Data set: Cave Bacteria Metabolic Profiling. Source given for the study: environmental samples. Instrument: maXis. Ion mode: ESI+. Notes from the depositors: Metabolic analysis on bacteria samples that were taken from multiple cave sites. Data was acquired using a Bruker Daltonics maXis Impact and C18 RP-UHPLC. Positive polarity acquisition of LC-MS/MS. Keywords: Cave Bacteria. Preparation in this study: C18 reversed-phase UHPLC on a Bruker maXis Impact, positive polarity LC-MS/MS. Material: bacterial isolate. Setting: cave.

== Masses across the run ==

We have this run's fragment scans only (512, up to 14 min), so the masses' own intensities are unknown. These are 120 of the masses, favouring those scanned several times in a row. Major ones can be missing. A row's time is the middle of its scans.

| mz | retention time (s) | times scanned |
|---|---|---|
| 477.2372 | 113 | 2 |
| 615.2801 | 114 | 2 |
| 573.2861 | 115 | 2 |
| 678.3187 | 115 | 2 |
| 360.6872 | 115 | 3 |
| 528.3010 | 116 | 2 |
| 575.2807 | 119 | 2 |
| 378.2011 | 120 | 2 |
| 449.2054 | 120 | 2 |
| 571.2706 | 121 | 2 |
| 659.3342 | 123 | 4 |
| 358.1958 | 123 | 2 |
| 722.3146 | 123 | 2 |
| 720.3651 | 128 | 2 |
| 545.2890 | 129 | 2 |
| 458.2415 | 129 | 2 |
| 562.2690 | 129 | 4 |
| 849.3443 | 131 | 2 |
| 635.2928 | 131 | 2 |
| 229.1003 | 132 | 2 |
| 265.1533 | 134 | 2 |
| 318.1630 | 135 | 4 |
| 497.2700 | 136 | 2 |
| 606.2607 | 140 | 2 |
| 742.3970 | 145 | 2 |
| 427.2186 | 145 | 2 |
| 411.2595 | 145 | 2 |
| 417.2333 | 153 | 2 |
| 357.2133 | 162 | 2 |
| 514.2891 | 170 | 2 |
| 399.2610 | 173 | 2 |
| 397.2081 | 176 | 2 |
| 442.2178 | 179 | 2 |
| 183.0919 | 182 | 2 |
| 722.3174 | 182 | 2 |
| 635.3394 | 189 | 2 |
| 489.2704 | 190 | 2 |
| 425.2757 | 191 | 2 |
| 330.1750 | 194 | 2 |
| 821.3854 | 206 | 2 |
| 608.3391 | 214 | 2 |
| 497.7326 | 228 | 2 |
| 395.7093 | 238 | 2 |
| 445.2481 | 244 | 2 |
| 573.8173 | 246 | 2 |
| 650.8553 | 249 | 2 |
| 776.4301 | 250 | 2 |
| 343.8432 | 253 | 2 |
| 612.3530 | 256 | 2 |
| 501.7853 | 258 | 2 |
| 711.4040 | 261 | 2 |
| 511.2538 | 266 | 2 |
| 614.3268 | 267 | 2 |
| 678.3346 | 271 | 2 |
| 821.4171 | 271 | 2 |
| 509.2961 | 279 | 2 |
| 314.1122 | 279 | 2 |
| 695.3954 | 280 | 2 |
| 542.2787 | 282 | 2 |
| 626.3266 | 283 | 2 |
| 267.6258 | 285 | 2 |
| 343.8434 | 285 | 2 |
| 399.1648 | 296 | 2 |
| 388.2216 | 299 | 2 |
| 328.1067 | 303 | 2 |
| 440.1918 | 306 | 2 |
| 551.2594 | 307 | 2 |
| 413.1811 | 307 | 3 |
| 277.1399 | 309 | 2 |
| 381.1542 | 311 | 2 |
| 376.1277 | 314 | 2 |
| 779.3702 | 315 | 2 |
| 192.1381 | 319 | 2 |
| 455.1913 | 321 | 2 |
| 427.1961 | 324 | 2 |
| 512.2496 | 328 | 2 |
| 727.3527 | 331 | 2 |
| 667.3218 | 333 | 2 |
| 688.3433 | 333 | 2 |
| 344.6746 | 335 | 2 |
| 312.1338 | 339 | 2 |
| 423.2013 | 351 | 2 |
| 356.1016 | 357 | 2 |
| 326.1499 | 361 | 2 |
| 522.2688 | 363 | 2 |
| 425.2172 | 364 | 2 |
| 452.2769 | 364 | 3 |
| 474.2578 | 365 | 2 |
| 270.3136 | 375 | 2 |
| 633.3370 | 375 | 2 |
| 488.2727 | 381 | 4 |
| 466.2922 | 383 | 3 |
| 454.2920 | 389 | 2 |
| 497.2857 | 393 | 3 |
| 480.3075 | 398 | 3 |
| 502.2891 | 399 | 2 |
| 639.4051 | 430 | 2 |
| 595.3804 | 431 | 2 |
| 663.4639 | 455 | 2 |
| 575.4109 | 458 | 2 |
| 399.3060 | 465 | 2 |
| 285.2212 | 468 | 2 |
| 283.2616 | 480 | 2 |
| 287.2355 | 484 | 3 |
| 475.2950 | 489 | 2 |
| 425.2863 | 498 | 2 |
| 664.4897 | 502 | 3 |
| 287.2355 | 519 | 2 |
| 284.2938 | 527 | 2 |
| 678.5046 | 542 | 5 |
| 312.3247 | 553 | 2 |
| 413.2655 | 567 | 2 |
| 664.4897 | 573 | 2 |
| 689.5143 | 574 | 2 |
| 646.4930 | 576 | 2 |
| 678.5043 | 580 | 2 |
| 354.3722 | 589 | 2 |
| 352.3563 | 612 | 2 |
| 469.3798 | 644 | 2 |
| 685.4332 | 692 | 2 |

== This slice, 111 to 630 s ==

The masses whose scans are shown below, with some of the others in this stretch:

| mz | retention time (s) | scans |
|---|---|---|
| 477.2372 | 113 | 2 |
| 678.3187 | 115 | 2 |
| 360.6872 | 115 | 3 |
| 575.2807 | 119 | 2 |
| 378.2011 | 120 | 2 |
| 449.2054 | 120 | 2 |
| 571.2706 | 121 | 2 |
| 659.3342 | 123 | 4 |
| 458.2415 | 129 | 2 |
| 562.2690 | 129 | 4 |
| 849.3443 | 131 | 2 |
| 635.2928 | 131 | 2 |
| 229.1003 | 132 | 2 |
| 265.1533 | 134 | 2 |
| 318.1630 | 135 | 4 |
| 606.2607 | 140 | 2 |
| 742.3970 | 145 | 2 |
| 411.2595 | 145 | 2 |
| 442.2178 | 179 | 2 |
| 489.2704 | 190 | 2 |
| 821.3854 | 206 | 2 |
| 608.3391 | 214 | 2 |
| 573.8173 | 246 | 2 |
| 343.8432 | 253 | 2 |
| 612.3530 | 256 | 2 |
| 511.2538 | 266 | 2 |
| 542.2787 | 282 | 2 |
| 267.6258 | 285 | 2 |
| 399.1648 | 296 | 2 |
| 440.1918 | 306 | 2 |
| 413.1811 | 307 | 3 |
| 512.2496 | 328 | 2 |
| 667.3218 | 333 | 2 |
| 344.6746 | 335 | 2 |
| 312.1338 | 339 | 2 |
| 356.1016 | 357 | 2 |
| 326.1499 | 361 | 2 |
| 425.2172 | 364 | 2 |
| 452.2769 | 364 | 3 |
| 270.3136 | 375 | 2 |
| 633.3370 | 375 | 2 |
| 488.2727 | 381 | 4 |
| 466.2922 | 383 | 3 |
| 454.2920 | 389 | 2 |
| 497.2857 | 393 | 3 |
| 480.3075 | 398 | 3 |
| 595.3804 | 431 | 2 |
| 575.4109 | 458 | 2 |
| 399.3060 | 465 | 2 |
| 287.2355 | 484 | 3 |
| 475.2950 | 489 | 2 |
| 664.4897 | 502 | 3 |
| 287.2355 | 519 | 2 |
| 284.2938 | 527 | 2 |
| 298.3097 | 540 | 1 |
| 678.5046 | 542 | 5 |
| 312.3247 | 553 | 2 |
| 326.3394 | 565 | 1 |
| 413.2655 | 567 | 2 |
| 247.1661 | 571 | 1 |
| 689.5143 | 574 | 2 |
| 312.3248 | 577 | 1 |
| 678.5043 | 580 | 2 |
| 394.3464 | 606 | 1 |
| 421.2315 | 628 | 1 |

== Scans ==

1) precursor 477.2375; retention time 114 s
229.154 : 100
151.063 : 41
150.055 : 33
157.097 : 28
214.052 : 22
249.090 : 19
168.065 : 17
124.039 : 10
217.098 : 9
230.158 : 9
C20H37N4O7S+; most likely C20H36N4O7S as [M+H]+. No structure assigned.
Candidates for C20H36N4O7S [M+H]+, with the chance of each:
- CCC(C)C(NC(=O)C1CCCN1C(=O)C(CCS(C)=O)NC(=O)C(N)C(C)O)C(=O)O (in silico): 0.08
- CC(C)CC(NC(=O)C1CCCN1C(=O)C(CCS(C)=O)NC(=O)C(N)C(C)O)C(=O)O (in silico): 0.03
- not listed: 0.89
Assigned peaks:
- 124.039 C6H6NO2+
- 150.055 C8H8NO2+
- 151.063 C6H7N4O+
- 157.097 C7H13N2O2+
- 168.065 C8H10NO3+
- 217.098 C12H13N2O2+
- 229.154 C11H21N2O3+

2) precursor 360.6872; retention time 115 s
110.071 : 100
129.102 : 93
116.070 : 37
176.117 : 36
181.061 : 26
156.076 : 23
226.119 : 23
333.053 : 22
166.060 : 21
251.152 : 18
Small ions: 116.070 C5H10NO2+.

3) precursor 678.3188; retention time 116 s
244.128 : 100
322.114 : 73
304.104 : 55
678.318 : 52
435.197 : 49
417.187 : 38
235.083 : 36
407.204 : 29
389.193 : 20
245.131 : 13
Ion formula probably C29H44N9O10+.

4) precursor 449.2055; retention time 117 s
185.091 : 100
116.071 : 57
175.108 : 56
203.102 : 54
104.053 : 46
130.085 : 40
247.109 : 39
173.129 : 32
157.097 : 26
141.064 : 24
[M+H]+ of C18H32N4O7S; a weak lead is CSCCC(NC(=O)C(NC(=O)C(N)C(C)O)C(C)O)C(=O)N1CCCC1C(=O)O or something close to it. Class: Carboxylic acids and derivatives.
Assigned peaks:
- 104.053 C4H10NS+
- 116.071 C5H10NO2+
- 141.064 C6H9N2O2+
- 157.097 C7H13N2O2+
- 173.129 C8H17N2O2+
- 175.108 C7H15N2O3+
- 185.091 C8H13N2O3+
- 203.102 C8H15N2O4+
- 247.109 C10H19N2O3S+

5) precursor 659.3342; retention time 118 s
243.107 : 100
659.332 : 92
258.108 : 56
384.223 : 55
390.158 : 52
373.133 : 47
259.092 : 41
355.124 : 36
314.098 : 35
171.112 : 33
C27H47N8O11+; most likely C27H46N8O11 as [M+H]+. No structure assigned.
Candidates for C27H46N8O11 [M+H]+, with the chance of each:
- CCC(C)C(N)C(=O)NCC(=O)NC(C(=O)NC(CC(N)=O)C(=O)NC(CCC(N)=O)C(=O)NC(CCC(=O)O)C(=O)O)C(C)C (in silico): 0.16
- not listed: 0.84

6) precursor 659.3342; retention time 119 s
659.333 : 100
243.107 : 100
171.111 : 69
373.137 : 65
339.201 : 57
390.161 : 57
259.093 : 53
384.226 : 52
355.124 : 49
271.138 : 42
C27H47N8O11+; most likely C27H46N8O11 as [M+H]+. No structure assigned.
Candidates for C27H46N8O11 [M+H]+, with the chance of each:
- CCC(C)C(N)C(=O)NCC(=O)NC(C(=O)NC(CC(N)=O)C(=O)NC(CCC(N)=O)C(=O)NC(CCC(=O)O)C(=O)O)C(C)C (in silico): 0.16
- not listed: 0.84
Assigned peaks:
- 373.137 C14H21N4O8+
- 659.333 C27H47N8O11+ precursor

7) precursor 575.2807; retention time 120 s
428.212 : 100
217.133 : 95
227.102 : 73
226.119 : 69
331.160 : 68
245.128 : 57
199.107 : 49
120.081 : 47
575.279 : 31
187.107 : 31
Likely NC(=O)CCC(NC(=O)C1CCCN1C(=O)C1CCCN1C(=O)C(N)Cc1ccccc1)C(=O)NC(CO)C(=O)O or a close isomer (C27H38N6O8, [M+H]+).
Assigned peaks:
- 120.081 C8H10N+
- 187.107 C8H15N2O3+
- 199.107 C9H15N2O3+
- 217.133 C13H17N2O+
- 226.119 C10H16N3O3+
- 245.128 C14H17N2O2+
- 575.279 C27H39N6O8+ precursor

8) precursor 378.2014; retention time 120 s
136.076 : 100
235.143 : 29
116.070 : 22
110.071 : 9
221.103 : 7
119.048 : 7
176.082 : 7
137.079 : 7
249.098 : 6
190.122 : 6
Likely Tyr-Val-Pro, CC(C)C(NC(=O)C(N)Cc1ccc(O)cc1)C(=O)N1CCCC1C(=O)O or a close isomer (C19H27N3O5, [M+H]+).
Assigned peaks:
- 110.071 C5H8N3+
- 116.070 C5H10NO2+
- 136.076 C8H10NO+
- 176.082 C9H10N3O+
- 190.122 C12H16NO+
- 235.143 C13H19N2O2+

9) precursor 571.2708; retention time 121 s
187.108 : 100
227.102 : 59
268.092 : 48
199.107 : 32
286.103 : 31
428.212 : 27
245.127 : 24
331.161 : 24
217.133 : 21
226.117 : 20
Not annotated.

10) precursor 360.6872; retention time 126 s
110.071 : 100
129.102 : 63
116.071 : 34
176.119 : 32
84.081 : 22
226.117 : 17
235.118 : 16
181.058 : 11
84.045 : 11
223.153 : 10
Small ions: 116.071 C5H10NO2+, 84.081 C5H10N+, 84.045 C4H6NO+. Commonly read as 84.081 (lysine or pipecolate immonium), though other structures fit.

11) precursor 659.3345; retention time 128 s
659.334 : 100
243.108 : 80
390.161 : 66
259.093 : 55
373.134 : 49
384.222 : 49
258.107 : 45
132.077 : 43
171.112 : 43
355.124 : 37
C27H47N8O11+; most likely C27H46N8O11 as [M+H]+. No structure assigned.
Candidates for C27H46N8O11 [M+H]+, with the chance of each:
- CCC(C)C(N)C(=O)NCC(=O)NC(C(=O)NC(CC(N)=O)C(=O)NC(CCC(N)=O)C(=O)NC(CCC(=O)O)C(=O)O)C(C)C (in silico): 0.16
- not listed: 0.84
Assigned peaks:
- 132.077 C4H10N3O2+
- 171.112 C8H15N2O2+
- 659.334 C27H47N8O11+ precursor

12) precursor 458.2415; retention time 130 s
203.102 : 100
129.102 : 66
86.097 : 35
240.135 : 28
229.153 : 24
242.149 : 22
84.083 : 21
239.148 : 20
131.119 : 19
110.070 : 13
Small ions: 86.097 C5H12N+, 84.083 C5H10N+. Commonly read as 86.097 (leucine or isoleucine immonium), 84.083 (lysine or pipecolate immonium), though other structures fit.

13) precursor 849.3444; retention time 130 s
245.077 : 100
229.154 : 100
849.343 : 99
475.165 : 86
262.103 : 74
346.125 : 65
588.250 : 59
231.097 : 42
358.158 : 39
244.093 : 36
Not annotated.

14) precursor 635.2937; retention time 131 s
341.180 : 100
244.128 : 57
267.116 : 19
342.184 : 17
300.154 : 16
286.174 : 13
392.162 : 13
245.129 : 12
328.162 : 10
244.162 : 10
Unassigned.

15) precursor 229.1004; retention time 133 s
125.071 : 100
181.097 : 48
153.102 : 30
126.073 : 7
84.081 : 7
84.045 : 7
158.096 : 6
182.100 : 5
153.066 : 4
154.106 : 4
[M+H]+ of C10H16N2O2S; a weak lead is cyclo(methionylpropyl), CSCCC1NC(=O)C2CCCN2C1=O or something close to it.
Assigned peaks:
- 84.045 C4H6NO+
- 84.081 C5H10N+
- 125.071 C6H9N2O+
- 153.102 C8H13N2O+ (loss of C2H4OS)
- 181.097 C9H13N2O2+ (loss of CH4S)

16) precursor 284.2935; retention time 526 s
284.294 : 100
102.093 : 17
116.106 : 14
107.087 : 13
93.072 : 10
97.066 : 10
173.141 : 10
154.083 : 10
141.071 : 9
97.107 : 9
Ion formula probably C18H38NO+. This scan alone may not settle the call.

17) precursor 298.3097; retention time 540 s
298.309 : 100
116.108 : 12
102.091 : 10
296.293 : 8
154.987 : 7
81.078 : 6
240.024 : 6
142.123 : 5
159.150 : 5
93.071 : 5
Ion formula probably C19H40NO+.

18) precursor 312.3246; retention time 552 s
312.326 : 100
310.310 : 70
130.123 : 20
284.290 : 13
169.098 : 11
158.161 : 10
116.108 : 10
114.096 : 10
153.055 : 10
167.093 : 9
Unassigned.

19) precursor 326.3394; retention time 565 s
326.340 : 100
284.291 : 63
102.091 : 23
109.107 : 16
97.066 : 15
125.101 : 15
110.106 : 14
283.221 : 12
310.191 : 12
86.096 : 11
Mass differences fit C3H6 to 284.291. Small ions: 86.096 C5H12N+. Commonly read as 86.096 (leucine or isoleucine immonium), though other structures fit.

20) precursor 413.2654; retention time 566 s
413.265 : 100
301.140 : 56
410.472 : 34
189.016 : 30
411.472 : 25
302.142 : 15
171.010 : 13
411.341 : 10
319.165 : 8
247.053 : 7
[M+Na]+ of C24H38O4; a weak lead is Diisooctyl phthalate, CC(C)CCCCCOC(=O)c1ccccc1C(=O)OCCCCCC(C)C or something close to it.

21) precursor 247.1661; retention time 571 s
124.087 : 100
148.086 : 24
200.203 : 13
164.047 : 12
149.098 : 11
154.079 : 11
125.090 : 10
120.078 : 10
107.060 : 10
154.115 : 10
Ion formula probably C12H19N6+. This scan alone may not settle the call.
Assigned peaks:
- 107.060 C6H7N2+
- 124.087 C6H10N3+
- 148.086 C8H10N3+ (loss of C4H9N3)

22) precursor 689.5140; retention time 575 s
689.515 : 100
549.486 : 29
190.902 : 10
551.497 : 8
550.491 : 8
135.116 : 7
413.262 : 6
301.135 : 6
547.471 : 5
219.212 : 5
Ion formula probably C38H74O8P+.
Candidates for C38H73O8P [M+H]+, with the chance of each:
- CCCCCCC=CCCCCCCCC(=O)OC(COC(=O)CCCCCCCCCCCCCCC)COP(=O)(O)OCCC: 0.20
- CCCCCCCCC=CCCCCCCCC(=O)OC(COC(=O)CCCCCCCCCCCCCCC)COP(=O)(O)OC: 0.04
- CCCCC=CCCCCCCCC(=O)OC(COC(=O)CCCCCCCCCCCCCCCCCC)COP(=O)(O)OCC: 0.03
- not listed: 0.73
Assigned peaks:
- 135.116 C10H15+
- 219.212 C16H27+
- 413.262 C19H42O7P+
- 547.471 C35H63O4+
- 689.515 C38H74O8P+ precursor

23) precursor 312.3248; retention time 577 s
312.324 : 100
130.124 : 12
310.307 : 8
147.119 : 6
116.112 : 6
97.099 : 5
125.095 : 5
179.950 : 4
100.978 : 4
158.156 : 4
Small ions: 158.156 C9H20NO+.

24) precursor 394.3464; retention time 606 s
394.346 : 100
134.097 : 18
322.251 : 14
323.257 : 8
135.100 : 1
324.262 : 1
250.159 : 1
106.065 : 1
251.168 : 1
[M+H]+ of C28H43N, probably DODPA, CC(C)(C)CC(C)(C)c1ccc(Nc2ccc(C(C)(C)CC(C)(C)C)cc2)cc1.
Candidates for C28H43N [M+H]+, with the chance of each:
- DODPA, CC(C)(C)CC(C)(C)c1ccc(Nc2ccc(C(C)(C)CC(C)(C)C)cc2)cc1: 0.70
- CCCCCC(C)(C)c1ccc(Nc2ccc(C(C)(C)CCCCC)cc2)cc1: 0.12
- CCC(C)(C)C(C)(C)c1ccc(Nc2ccc(C(C)(C)C(C)(C)CC)cc2)cc1: 0.04
- not listed: 0.14
Assigned peaks:
- 134.097 C9H12N+
- 322.251 C23H32N+ (loss of C5H12)
- 394.346 C28H44N+ precursor

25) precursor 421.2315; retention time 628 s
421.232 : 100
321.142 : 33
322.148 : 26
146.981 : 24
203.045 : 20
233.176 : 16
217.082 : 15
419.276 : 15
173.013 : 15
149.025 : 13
[M+Na]+ of C18H39O7P; best candidate, uncertain: Tri(butoxyethyl)phosphate, CCCCOCCOP(=O)(OCCOCCCC)OCCOCCCC.

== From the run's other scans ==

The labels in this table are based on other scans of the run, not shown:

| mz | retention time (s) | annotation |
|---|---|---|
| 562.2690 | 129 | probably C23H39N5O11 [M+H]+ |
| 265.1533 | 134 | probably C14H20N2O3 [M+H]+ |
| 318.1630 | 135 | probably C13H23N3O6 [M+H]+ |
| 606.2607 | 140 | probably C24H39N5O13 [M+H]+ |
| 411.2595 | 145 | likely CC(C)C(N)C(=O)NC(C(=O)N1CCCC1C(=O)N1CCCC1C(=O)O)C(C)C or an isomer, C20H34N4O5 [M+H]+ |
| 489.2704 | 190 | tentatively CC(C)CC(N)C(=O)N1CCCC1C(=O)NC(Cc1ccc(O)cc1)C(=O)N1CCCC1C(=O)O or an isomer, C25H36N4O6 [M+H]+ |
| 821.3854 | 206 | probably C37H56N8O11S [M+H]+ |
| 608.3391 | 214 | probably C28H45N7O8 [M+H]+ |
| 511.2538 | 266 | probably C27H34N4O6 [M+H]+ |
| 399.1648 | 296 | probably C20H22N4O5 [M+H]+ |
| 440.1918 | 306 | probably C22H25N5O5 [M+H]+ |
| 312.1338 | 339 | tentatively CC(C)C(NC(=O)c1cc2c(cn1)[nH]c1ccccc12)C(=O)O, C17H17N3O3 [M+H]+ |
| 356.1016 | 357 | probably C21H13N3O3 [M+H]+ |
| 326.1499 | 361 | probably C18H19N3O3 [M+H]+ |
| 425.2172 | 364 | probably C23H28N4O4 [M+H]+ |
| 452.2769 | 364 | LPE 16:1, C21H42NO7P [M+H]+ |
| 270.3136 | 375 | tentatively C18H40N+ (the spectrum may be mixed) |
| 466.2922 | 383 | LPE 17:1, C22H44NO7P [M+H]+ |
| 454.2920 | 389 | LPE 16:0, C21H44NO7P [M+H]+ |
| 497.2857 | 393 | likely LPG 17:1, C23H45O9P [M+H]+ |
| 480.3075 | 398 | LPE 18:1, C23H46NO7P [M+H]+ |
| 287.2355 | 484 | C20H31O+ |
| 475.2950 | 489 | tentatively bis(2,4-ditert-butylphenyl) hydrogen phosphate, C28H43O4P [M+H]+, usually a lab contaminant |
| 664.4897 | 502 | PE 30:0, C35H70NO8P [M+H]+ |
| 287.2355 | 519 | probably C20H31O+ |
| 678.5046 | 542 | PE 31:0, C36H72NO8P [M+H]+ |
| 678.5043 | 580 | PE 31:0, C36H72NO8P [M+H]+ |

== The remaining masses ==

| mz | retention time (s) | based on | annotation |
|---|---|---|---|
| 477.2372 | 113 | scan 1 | probably C20H36N4O7S [M+H]+ |
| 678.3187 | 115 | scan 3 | tentatively C29H44N9O10+ |
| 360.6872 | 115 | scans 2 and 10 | unlabelled |
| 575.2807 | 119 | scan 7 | likely NC(=O)CCC(NC(=O)C1CCCN1C(=O)C1CCCN1C(=O)C(N)Cc1ccccc1)C(=O)NC(CO)C(=O)O or an isomer, C27H38N6O8 [M+H]+ |
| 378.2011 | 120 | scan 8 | likely Tyr-Val-Pro or an isomer, C19H27N3O5 [M+H]+ |
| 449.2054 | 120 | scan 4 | tentatively CSCCC(NC(=O)C(NC(=O)C(N)C(C)O)C(C)O)C(=O)N1CCCC1C(=O)O or an isomer, C18H32N4O7S [M+H]+ |
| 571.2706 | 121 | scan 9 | unlabelled |
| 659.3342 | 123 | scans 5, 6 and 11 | probably C27H46N8O11 [M+H]+ |
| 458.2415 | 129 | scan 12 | unlabelled |
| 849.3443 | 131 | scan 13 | unlabelled |
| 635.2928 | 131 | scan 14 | unlabelled |
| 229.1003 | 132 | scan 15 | tentatively cyclo(methionylpropyl) or an isomer, C10H16N2O2S [M+H]+ |
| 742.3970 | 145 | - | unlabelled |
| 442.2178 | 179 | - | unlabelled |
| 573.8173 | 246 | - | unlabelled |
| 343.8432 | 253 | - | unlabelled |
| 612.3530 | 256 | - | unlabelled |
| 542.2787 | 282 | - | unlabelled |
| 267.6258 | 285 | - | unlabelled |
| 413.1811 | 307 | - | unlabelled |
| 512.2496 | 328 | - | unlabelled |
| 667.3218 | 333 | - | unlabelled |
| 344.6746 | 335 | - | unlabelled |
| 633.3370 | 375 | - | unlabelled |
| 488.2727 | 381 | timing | probably [M+Na]+ of the molecule that gives 466.2922 (LPE 17:1) |
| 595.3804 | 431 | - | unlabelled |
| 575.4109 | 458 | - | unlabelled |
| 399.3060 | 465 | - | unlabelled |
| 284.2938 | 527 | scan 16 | tentatively C18H38NO+ |
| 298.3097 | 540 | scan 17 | tentatively C19H40NO+ |
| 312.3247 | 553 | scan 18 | unlabelled |
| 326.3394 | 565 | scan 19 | unlabelled |
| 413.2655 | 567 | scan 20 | tentatively Diisooctyl phthalate or an isomer, C24H38O4 [M+Na]+, usually a lab contaminant |
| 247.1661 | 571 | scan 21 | tentatively C12H19N6+ |
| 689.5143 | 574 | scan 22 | tentatively C38H74O8P+ |
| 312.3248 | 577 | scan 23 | unlabelled |
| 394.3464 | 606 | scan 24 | likely DODPA, C28H43N [M+H]+, usually a lab contaminant |
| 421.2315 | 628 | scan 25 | tentatively Tri(butoxyethyl)phosphate, C18H39O7P [M+Na]+, usually a lab contaminant |

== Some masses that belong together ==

- At 383 s, 2 masses probably come from one molecule, LPE 17:1 (C22H44NO7P): 466.2922 [M+H]+ and 488.2727 [M+Na]+.